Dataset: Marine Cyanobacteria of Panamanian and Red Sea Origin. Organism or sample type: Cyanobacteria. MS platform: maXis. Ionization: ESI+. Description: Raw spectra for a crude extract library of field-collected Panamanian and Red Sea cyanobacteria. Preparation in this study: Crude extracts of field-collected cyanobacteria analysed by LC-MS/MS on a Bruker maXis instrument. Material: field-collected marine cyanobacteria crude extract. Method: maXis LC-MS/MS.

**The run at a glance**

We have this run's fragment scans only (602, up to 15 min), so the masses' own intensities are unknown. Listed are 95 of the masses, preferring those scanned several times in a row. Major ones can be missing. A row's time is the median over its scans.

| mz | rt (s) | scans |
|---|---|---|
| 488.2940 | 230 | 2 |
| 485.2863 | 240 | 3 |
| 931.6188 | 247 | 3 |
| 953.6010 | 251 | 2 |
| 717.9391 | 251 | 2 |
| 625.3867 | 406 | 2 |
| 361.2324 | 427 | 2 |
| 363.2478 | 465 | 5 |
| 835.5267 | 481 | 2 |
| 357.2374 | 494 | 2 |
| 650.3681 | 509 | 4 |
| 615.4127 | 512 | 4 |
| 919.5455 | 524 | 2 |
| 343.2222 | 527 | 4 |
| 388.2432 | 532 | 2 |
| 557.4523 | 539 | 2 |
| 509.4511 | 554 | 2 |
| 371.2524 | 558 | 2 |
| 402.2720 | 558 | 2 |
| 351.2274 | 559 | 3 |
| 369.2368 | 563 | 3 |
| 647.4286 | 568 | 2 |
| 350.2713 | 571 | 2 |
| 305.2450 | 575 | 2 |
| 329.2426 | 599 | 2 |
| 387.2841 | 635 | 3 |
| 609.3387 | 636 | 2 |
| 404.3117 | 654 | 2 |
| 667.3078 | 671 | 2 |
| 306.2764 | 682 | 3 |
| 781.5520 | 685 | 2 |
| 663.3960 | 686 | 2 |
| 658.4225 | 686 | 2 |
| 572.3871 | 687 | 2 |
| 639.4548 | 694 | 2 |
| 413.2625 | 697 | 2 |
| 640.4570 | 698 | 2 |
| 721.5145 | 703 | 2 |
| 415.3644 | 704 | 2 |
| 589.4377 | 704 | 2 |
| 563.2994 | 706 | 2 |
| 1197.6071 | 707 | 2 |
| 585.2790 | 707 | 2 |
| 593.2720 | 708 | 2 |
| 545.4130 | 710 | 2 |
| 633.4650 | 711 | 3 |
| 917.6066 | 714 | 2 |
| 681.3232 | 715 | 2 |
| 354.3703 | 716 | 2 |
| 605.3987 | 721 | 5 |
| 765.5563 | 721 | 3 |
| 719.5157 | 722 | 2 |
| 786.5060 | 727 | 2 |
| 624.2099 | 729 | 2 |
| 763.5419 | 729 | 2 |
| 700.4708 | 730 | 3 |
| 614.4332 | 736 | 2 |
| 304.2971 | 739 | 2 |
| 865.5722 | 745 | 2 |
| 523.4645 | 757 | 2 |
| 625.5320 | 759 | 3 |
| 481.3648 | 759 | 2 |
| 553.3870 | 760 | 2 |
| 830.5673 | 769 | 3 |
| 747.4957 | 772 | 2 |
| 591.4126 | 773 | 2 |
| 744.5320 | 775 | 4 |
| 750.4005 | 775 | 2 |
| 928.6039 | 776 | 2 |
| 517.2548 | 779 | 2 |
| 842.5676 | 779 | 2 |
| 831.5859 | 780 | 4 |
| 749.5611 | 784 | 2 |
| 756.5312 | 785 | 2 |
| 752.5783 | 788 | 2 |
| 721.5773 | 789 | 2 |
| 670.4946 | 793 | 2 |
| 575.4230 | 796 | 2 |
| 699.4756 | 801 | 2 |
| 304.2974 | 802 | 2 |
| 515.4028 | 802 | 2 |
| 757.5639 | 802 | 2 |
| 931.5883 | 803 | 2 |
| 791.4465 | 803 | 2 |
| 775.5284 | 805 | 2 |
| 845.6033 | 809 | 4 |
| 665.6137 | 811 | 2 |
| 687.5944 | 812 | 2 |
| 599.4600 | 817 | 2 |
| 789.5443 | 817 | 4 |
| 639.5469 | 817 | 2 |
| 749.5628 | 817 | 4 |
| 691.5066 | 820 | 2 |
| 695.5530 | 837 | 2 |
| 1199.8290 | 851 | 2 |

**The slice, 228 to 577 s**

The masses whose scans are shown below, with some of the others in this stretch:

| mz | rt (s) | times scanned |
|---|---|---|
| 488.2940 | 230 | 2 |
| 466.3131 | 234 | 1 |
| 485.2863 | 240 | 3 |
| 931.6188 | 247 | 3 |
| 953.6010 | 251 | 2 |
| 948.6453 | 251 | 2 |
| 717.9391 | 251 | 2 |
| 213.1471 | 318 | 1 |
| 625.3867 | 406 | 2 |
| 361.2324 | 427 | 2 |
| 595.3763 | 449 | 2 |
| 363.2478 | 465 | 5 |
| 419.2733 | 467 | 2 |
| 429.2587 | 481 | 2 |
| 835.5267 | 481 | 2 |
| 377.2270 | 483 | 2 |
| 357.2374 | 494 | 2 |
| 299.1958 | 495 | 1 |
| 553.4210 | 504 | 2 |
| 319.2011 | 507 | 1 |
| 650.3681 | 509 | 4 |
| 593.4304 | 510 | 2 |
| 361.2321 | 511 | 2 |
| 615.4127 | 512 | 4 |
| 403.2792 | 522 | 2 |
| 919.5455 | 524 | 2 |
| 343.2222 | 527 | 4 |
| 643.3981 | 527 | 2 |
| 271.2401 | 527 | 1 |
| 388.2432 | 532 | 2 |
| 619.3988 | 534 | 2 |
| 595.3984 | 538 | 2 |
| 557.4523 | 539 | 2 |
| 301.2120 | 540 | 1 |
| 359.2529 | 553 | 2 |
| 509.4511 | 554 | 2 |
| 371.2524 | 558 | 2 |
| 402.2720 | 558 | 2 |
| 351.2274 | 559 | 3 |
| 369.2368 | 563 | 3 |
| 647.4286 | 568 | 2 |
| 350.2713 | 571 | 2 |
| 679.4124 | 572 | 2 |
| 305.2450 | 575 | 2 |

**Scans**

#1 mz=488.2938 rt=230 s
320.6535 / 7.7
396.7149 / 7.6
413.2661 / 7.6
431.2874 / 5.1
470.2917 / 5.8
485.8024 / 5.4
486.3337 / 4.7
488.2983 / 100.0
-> Tentative composition C26H43NNaO6+. A better scan would help confirm this.

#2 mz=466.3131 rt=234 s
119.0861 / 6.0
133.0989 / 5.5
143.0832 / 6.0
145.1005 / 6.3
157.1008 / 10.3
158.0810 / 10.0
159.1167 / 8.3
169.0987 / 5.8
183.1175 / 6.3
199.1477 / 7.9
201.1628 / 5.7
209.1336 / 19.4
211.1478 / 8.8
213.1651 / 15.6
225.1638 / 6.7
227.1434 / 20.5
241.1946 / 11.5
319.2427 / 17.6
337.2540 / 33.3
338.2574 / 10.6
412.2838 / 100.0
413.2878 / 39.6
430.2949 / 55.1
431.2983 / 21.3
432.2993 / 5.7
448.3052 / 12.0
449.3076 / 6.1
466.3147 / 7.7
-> Tentatively glycocholic acid, CC(CCC(=O)NCC(=O)O)C1CCC2C3C(O)CC4CC(O)CCC4(C)C3CC(O)C12C (C26H43NO6, [M+H]+). (p = 0.68).
Ranked candidates for C26H43NO6 [M+H]+:
- glycocholic acid, CC(CCC(=O)NCC(=O)O)C1CCC2C3C(O)CC4CC(O)CCC4(C)C3CC(O)C12C, p=68%
- CC(CCC(=O)NCC(=O)O)C1CCC2C3(O)CCC4CC(O)CCC4(C)C3CC(O)C12C, p=4%
- not listed, p=28%
Fragment ions:
- 119.0861: C9H11+
- 145.1005: C11H13+
- 157.1008: C12H13+
- 158.0810: C7H12NO3+
- 159.1167: C12H15+
- 183.1175: C14H15+
- 199.1477: C15H19+
- 201.1628: C15H21+
- 209.1336: C16H17+
- 211.1478: C16H19+
- 213.1651: C16H21+
- 225.1638: C17H21+
- 227.1434: C16H19O+
- 241.1946: C18H25+
- 319.2427: C24H31+
- 337.2540: C24H33O+
- 412.2838: C26H38NO3+
- 430.2949: C26H40NO4+
- 448.3052: C26H42NO5+
- 466.3147: C26H44NO6+ (precursor)

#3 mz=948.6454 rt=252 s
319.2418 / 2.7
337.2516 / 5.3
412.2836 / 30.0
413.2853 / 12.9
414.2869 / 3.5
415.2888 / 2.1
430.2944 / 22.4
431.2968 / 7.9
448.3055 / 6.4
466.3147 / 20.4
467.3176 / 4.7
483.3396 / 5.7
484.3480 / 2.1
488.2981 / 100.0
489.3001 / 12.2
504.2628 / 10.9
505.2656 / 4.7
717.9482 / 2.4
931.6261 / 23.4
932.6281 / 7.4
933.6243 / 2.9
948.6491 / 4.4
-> Likely glycocholic acid, CC(CCC(=O)NCC(=O)O)C1CCC2C3C(O)CC4CC(O)CCC4(C)C3CC(O)C12C or a close isomer (C26H43NO6, [2M+NH4]+). Another ion of the same compound would help confirm this. (p = 0.72).
Fragment ions:
- 931.6261: C52H87N2O12+
- 948.6491: C52H90N3O12+ (precursor)

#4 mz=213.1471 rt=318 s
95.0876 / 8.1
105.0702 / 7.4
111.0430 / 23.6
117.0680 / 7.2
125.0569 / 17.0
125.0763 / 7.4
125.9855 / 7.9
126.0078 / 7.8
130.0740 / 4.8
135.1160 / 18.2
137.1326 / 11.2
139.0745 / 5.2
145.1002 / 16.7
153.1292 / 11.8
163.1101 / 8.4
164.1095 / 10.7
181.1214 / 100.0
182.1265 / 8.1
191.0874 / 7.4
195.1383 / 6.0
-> Likely formula C12H20O3 ([M+H]+, ion C12H21O3+). (p = 0.90).
Ranked candidates for C12H20O3 [M+H]+:
- 3-hexylidene-4-methoxy-5-methyloxolan-2-one, CCCCCC=C1C(=O)OC(C)C1OC, p=6%
- 3-hexan-2-yl-4-(methoxymethyl)-2H-furan-5-one, CCCCC(C)C1=C(COC)C(=O)OC1, p=4%
- 5-methoxy-3,4-dimethyl-5-pentylfuran-2-one, CCCCCC1(OC)OC(=O)C(C)=C1C, p=4%
- not listed, p=86%
Fragment ions:
- 105.0702: C8H9+
- 111.0430: C6H7O2+
- 135.1160: C10H15+
- 137.1326: C10H17+
- 139.0745: C8H11O2+
- 145.1002: C11H13+
- 153.1292: C10H17O+
- 163.1101: C11H15O+
- 181.1214: C11H17O2+
- 195.1383: C12H19O2+

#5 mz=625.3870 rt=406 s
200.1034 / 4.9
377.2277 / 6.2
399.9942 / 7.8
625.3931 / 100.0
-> Likely formula C32H58O10 ([M+Na]+, ion C32H58NaO10+). Another ion of the same compound would help confirm this. (p = 0.80).
Fragment ions:
- 377.2277: C20H34NaO5+
- 625.3931: C32H58NaO10+ (precursor)

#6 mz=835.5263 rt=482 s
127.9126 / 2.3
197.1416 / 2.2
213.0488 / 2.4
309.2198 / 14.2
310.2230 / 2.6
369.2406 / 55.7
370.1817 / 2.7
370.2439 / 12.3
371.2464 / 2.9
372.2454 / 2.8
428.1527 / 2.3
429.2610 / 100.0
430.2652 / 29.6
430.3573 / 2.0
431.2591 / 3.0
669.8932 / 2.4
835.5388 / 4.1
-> Tentative composition C48H76NaO10+. (p = 0.81)

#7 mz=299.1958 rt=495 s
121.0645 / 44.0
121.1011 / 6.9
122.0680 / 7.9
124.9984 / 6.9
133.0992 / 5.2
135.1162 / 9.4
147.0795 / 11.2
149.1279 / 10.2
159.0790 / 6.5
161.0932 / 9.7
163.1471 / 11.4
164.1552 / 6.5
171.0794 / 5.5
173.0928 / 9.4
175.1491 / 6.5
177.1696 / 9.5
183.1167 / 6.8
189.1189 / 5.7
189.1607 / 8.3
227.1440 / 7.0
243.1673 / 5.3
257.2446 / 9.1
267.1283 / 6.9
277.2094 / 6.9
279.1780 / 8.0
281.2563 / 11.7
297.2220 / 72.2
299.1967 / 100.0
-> Tentative composition C18H28NaO2+. Another ion of the same compound would help confirm this.

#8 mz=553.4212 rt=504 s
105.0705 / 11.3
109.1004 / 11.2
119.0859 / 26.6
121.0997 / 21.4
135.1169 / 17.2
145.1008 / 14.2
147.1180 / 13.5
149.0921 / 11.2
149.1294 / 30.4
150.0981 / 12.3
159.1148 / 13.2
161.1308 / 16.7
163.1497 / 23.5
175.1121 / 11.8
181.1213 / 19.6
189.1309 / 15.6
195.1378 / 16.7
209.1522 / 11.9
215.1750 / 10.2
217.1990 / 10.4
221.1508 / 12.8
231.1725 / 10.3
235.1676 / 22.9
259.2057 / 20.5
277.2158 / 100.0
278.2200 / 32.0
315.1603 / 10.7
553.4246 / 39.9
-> Tentative composition C36H57O4+. (p = 0.76).
Fragment ions:
- 105.0705: C8H9+
- 109.1004: C8H13+
- 119.0859: C9H11+
- 121.0997: C9H13+
- 135.1169: C10H15+
- 145.1008: C11H13+
- 147.1180: C11H15+
- 161.1308: C12H17+
- 163.1497: C12H19+
- 175.1121: C12H15O+
- 181.1213: C11H17O2+
- 195.1378: C12H19O2+
- 209.1522: C13H21O2+
- 231.1725: C16H23O+
- 235.1676: C15H23O2+
- 259.2057: C18H27O+
- 277.2158: C18H29O2+
- 315.1603: C19H23O4+
- 553.4246: C36H57O4+ (precursor)

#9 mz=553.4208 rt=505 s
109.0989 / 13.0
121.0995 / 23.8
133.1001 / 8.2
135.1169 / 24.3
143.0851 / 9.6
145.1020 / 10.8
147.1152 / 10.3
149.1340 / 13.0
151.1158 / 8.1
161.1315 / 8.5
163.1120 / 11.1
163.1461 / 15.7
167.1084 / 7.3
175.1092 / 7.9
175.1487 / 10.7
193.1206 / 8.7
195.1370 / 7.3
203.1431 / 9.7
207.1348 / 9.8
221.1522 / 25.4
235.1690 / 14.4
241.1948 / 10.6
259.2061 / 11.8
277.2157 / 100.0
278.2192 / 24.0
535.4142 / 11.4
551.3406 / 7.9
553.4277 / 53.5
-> Tentative composition C36H57O4+. (p = 0.76).
Fragment ions:
- 121.0995: C9H13+
- 133.1001: C10H13+
- 135.1169: C10H15+
- 143.0851: C11H11+
- 145.1020: C11H13+
- 147.1152: C11H15+
- 149.1340: C11H17+
- 161.1315: C12H17+
- 163.1120: C11H15O+
- 167.1084: C10H15O2+
- 175.1487: C13H19+
- 193.1206: C12H17O2+
- 195.1370: C12H19O2+
- 203.1431: C14H19O+
- 221.1522: C14H21O2+
- 235.1690: C15H23O2+
- 241.1948: C18H25+
- 259.2061: C18H27O+
- 277.2157: C18H29O2+
- 535.4142: C36H55O3+
- 553.4277: C36H57O4+ (precursor)

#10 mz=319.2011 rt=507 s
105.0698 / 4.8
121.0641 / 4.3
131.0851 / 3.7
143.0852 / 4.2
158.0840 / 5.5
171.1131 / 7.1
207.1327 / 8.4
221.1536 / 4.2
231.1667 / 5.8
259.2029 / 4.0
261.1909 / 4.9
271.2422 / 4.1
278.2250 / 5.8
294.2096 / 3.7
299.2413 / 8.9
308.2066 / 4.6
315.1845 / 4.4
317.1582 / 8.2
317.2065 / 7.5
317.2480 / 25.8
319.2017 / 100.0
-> Tentative composition C21H28NaO+. Another ion of the same compound would help confirm this.

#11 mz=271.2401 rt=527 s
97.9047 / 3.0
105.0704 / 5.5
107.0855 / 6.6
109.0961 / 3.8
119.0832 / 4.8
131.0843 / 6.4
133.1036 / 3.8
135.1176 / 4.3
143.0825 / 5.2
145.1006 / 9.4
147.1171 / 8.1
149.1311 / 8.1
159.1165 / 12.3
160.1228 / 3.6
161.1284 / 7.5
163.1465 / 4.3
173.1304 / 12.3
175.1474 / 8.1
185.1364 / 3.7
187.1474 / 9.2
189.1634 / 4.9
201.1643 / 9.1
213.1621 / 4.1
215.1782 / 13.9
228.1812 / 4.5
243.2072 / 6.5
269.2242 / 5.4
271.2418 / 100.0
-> Tentative composition C20H31+. (p = 0.53).
Fragment ions:
- 105.0704: C8H9+
- 107.0855: C8H11+
- 131.0843: C10H11+
- 135.1176: C10H15+
- 145.1006: C11H13+
- 147.1171: C11H15+
- 149.1311: C11H17+
- 159.1165: C12H15+
- 163.1465: C12H19+
- 175.1474: C13H19+
- 187.1474: C14H19+
- 189.1634: C14H21+
- 201.1643: C15H21+
- 213.1621: C16H21+
- 215.1782: C16H23+
- 271.2418: C20H31+ (precursor)

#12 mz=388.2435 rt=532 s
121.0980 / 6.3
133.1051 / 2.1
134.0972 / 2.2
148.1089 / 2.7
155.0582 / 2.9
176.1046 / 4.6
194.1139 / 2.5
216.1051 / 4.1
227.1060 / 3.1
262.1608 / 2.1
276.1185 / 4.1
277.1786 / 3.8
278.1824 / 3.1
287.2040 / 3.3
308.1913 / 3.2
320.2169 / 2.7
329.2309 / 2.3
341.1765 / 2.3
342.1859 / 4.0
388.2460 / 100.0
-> Tentative composition C21H35NNaO4+. Another ion of the same compound would help confirm this. (p = 0.60).
Fragment ions:
- 134.0972: C9H12N+
- 148.1089: C8H15NNa+
- 176.1046: C9H15NNaO+
- 194.1139: C9H17NNaO2+
- 227.1060: C13H16NaO2+
- 276.1185: C13H19NNaO4+
- 287.2040: C19H27O2+
- 320.2169: C17H31NNaO3+
- 388.2460: C21H35NNaO4+ (precursor)

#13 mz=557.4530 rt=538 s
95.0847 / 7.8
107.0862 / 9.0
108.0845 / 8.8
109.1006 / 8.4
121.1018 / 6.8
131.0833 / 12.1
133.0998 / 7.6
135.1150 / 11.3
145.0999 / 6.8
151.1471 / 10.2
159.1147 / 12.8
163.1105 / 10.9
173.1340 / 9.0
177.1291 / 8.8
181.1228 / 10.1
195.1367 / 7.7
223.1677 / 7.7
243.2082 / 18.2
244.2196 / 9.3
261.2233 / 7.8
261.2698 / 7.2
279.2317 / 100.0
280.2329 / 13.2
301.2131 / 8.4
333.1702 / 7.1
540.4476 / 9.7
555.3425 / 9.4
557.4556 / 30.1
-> Ion formula C36H61O4+; adduct and structure open. A better scan would help confirm this. (p = 0.93).
Fragment ions:
- 95.0847: C7H11+
- 107.0862: C8H11+
- 109.1006: C8H13+
- 121.1018: C9H13+
- 133.0998: C10H13+
- 135.1150: C10H15+
- 145.0999: C11H13+
- 151.1471: C11H19+
- 163.1105: C11H15O+
- 173.1340: C13H17+
- 177.1291: C12H17O+
- 181.1228: C11H17O2+
- 195.1367: C12H19O2+
- 223.1677: C14H23O2+
- 243.2082: C18H27+
- 261.2233: C18H29O+
- 279.2317: C18H31O2+
- 301.2131: C20H29O2+
- 557.4556: C36H61O4+ (precursor)

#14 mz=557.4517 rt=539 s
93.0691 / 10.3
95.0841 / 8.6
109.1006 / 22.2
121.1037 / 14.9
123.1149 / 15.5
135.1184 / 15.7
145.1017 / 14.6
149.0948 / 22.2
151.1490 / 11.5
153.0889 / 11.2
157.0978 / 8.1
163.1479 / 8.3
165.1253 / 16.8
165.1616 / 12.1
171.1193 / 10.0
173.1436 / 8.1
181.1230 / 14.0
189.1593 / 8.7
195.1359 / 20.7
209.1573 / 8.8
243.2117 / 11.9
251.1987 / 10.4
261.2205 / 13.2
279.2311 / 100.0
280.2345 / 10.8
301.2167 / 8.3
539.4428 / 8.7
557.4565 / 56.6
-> Tentative composition C36H61O4+. A better scan would help confirm this. (p = 0.77).
Fragment ions:
- 93.0691: C7H9+
- 95.0841: C7H11+
- 109.1006: C8H13+
- 135.1184: C10H15+
- 145.1017: C11H13+
- 149.0948: C10H13O+
- 151.1490: C11H19+
- 163.1479: C12H19+
- 181.1230: C11H17O2+
- 195.1359: C12H19O2+
- 243.2117: C18H27+
- 251.1987: C16H27O2+
- 261.2205: C18H29O+
- 279.2311: C18H31O2+
- 301.2167: C20H29O2+
- 539.4428: C36H59O3+
- 557.4565: C36H61O4+ (precursor)

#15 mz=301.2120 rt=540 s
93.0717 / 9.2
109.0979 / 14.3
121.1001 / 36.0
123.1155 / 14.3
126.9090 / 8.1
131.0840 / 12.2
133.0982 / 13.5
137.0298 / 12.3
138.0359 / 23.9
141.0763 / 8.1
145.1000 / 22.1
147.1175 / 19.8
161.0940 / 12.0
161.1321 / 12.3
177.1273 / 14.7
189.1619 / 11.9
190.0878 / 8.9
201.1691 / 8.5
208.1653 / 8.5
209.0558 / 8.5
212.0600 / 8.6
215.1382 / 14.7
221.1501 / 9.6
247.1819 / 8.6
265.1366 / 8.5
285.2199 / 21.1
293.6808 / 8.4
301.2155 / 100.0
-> Tentative composition C18H30NaO2+. Another ion of the same compound would help confirm this. (p = 0.59).
Fragment ions:
- 93.0717: C7H9+
- 147.1175: C11H15+
- 161.0940: C9H14NaO+
- 161.1321: C12H17+
- 177.1273: C12H17O+
- 215.1382: C13H20NaO+
- 221.1501: C12H22NaO2+
- 301.2155: C18H30NaO2+ (precursor)

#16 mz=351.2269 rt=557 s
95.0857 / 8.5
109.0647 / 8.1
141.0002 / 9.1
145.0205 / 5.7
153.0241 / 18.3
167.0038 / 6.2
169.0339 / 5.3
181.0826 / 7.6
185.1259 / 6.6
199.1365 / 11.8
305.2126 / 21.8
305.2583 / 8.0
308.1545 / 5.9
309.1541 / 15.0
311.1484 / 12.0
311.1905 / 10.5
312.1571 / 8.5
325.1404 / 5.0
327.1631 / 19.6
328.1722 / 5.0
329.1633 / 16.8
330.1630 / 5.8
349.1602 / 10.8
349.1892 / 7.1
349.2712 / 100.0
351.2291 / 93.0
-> Tentative composition C22H32NaO2+. Another ion of the same compound would help confirm this. Some main peaks are unassigned, so the spectrum may be mixed.

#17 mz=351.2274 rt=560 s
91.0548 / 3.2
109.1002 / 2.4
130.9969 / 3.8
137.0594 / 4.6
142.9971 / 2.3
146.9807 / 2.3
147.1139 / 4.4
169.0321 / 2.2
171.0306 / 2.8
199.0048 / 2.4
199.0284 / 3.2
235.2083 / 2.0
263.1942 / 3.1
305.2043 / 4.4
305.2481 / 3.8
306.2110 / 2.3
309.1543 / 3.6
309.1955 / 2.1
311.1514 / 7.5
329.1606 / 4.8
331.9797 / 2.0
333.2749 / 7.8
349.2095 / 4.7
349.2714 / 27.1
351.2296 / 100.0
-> Tentative composition C22H32NaO2+. Another ion of the same compound would help confirm this.

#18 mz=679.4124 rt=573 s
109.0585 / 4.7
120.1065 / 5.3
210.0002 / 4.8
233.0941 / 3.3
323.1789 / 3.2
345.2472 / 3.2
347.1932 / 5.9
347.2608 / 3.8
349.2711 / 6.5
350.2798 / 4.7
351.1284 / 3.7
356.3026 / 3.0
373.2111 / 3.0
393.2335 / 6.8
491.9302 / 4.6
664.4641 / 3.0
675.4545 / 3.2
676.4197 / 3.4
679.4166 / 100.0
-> Tentative composition C39H60NaO8+. Another ion of the same compound would help confirm this.

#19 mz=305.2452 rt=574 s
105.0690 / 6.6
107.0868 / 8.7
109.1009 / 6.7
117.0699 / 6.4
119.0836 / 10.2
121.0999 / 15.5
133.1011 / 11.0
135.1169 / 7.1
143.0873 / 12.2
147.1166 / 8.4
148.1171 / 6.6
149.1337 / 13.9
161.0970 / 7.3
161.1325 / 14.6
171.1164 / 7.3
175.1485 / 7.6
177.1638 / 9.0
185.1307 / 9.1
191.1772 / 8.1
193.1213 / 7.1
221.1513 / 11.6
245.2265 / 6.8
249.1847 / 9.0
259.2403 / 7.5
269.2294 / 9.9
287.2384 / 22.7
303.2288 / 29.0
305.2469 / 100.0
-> Ion formula C20H33O2+; adduct and structure open. (p = 1.00).
Fragment ions:
- 105.0690: C8H9+
- 107.0868: C8H11+
- 109.1009: C8H13+
- 117.0699: C9H9+
- 121.0999: C9H13+
- 133.1011: C10H13+
- 135.1169: C10H15+
- 143.0873: C11H11+
- 147.1166: C11H15+
- 149.1337: C11H17+
- 161.0970: C11H13O+
- 161.1325: C12H17+
- 175.1485: C13H19+
- 177.1638: C13H21+
- 193.1213: C12H17O2+
- 221.1513: C14H21O2+
- 245.2265: C18H29+
- 249.1847: C16H25O2+
- 259.2403: C19H31+
- 269.2294: C20H29+
- 287.2384: C20H31O+
- 305.2469: C20H33O2+ (precursor)

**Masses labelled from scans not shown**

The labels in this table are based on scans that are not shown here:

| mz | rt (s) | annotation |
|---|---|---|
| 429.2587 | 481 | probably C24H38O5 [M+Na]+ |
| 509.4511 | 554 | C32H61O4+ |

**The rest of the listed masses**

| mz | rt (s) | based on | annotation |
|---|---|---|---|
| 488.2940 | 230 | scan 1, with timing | probably [M+Na]+ of the molecule that gives 466.3131 (tentatively glycocholic acid) |
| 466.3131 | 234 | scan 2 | tentatively glycocholic acid, C26H43NO6 [M+H]+ |
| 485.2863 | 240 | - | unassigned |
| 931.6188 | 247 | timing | probably [2M+H]+ of the molecule that gives 948.6453 (likely glycocholic acid or an isomer) |
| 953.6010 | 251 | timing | probably [2M+Na]+ of the molecule that gives 948.6453 (likely glycocholic acid or an isomer) |
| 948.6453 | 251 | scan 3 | likely glycocholic acid or an isomer, C26H43NO6 [2M+NH4]+ |
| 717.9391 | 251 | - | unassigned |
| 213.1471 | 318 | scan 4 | probably C12H20O3 [M+H]+ |
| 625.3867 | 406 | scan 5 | probably C32H58O10 [M+Na]+ |
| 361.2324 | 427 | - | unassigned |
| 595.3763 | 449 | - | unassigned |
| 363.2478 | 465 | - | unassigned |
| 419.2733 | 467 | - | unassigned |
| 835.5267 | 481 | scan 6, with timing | probably [2M+Na]+ of the molecule that gives 429.2587 (C24H38O5) |
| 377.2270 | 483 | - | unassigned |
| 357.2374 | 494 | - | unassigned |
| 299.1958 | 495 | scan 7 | tentatively C18H28NaO2+ |
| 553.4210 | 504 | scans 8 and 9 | tentatively C36H57O4+ |
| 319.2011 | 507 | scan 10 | tentatively C21H28NaO+ |
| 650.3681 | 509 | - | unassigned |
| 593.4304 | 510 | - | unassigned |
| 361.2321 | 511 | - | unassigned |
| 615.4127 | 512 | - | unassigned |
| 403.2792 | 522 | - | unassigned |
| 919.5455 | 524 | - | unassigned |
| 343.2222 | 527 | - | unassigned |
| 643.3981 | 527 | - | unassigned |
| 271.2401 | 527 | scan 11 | tentatively C20H31+ |
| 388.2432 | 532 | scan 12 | tentatively C21H35NNaO4+ |
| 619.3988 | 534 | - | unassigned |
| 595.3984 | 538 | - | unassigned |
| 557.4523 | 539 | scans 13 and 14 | probably C36H61O4+ |
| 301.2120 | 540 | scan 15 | tentatively C18H30NaO2+ |
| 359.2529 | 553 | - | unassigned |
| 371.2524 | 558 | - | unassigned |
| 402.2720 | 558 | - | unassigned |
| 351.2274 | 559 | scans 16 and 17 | tentatively C22H32NaO2+ (the spectrum may be mixed) |
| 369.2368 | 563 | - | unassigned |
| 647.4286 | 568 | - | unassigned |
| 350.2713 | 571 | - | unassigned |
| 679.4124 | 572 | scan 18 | tentatively C39H60NaO8+ |
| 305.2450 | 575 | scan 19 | C20H33O2+ |

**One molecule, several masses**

- At 234 s, 2 masses probably come from one molecule, tentatively glycocholic acid (C26H43NO6): 466.3131 [M+H]+ and 488.2940 [M+Na]+.
- At 251 s, 3 masses probably come from one molecule, likely glycocholic acid or an isomer (C26H43NO6): 948.6453 [2M+NH4]+, 931.6188 [2M+H]+ and 953.6010 [2M+Na]+.
- At 481 s, 2 masses probably come from one molecule, C24H38O5: 429.2587 [M+Na]+ and 835.5267 [2M+Na]+.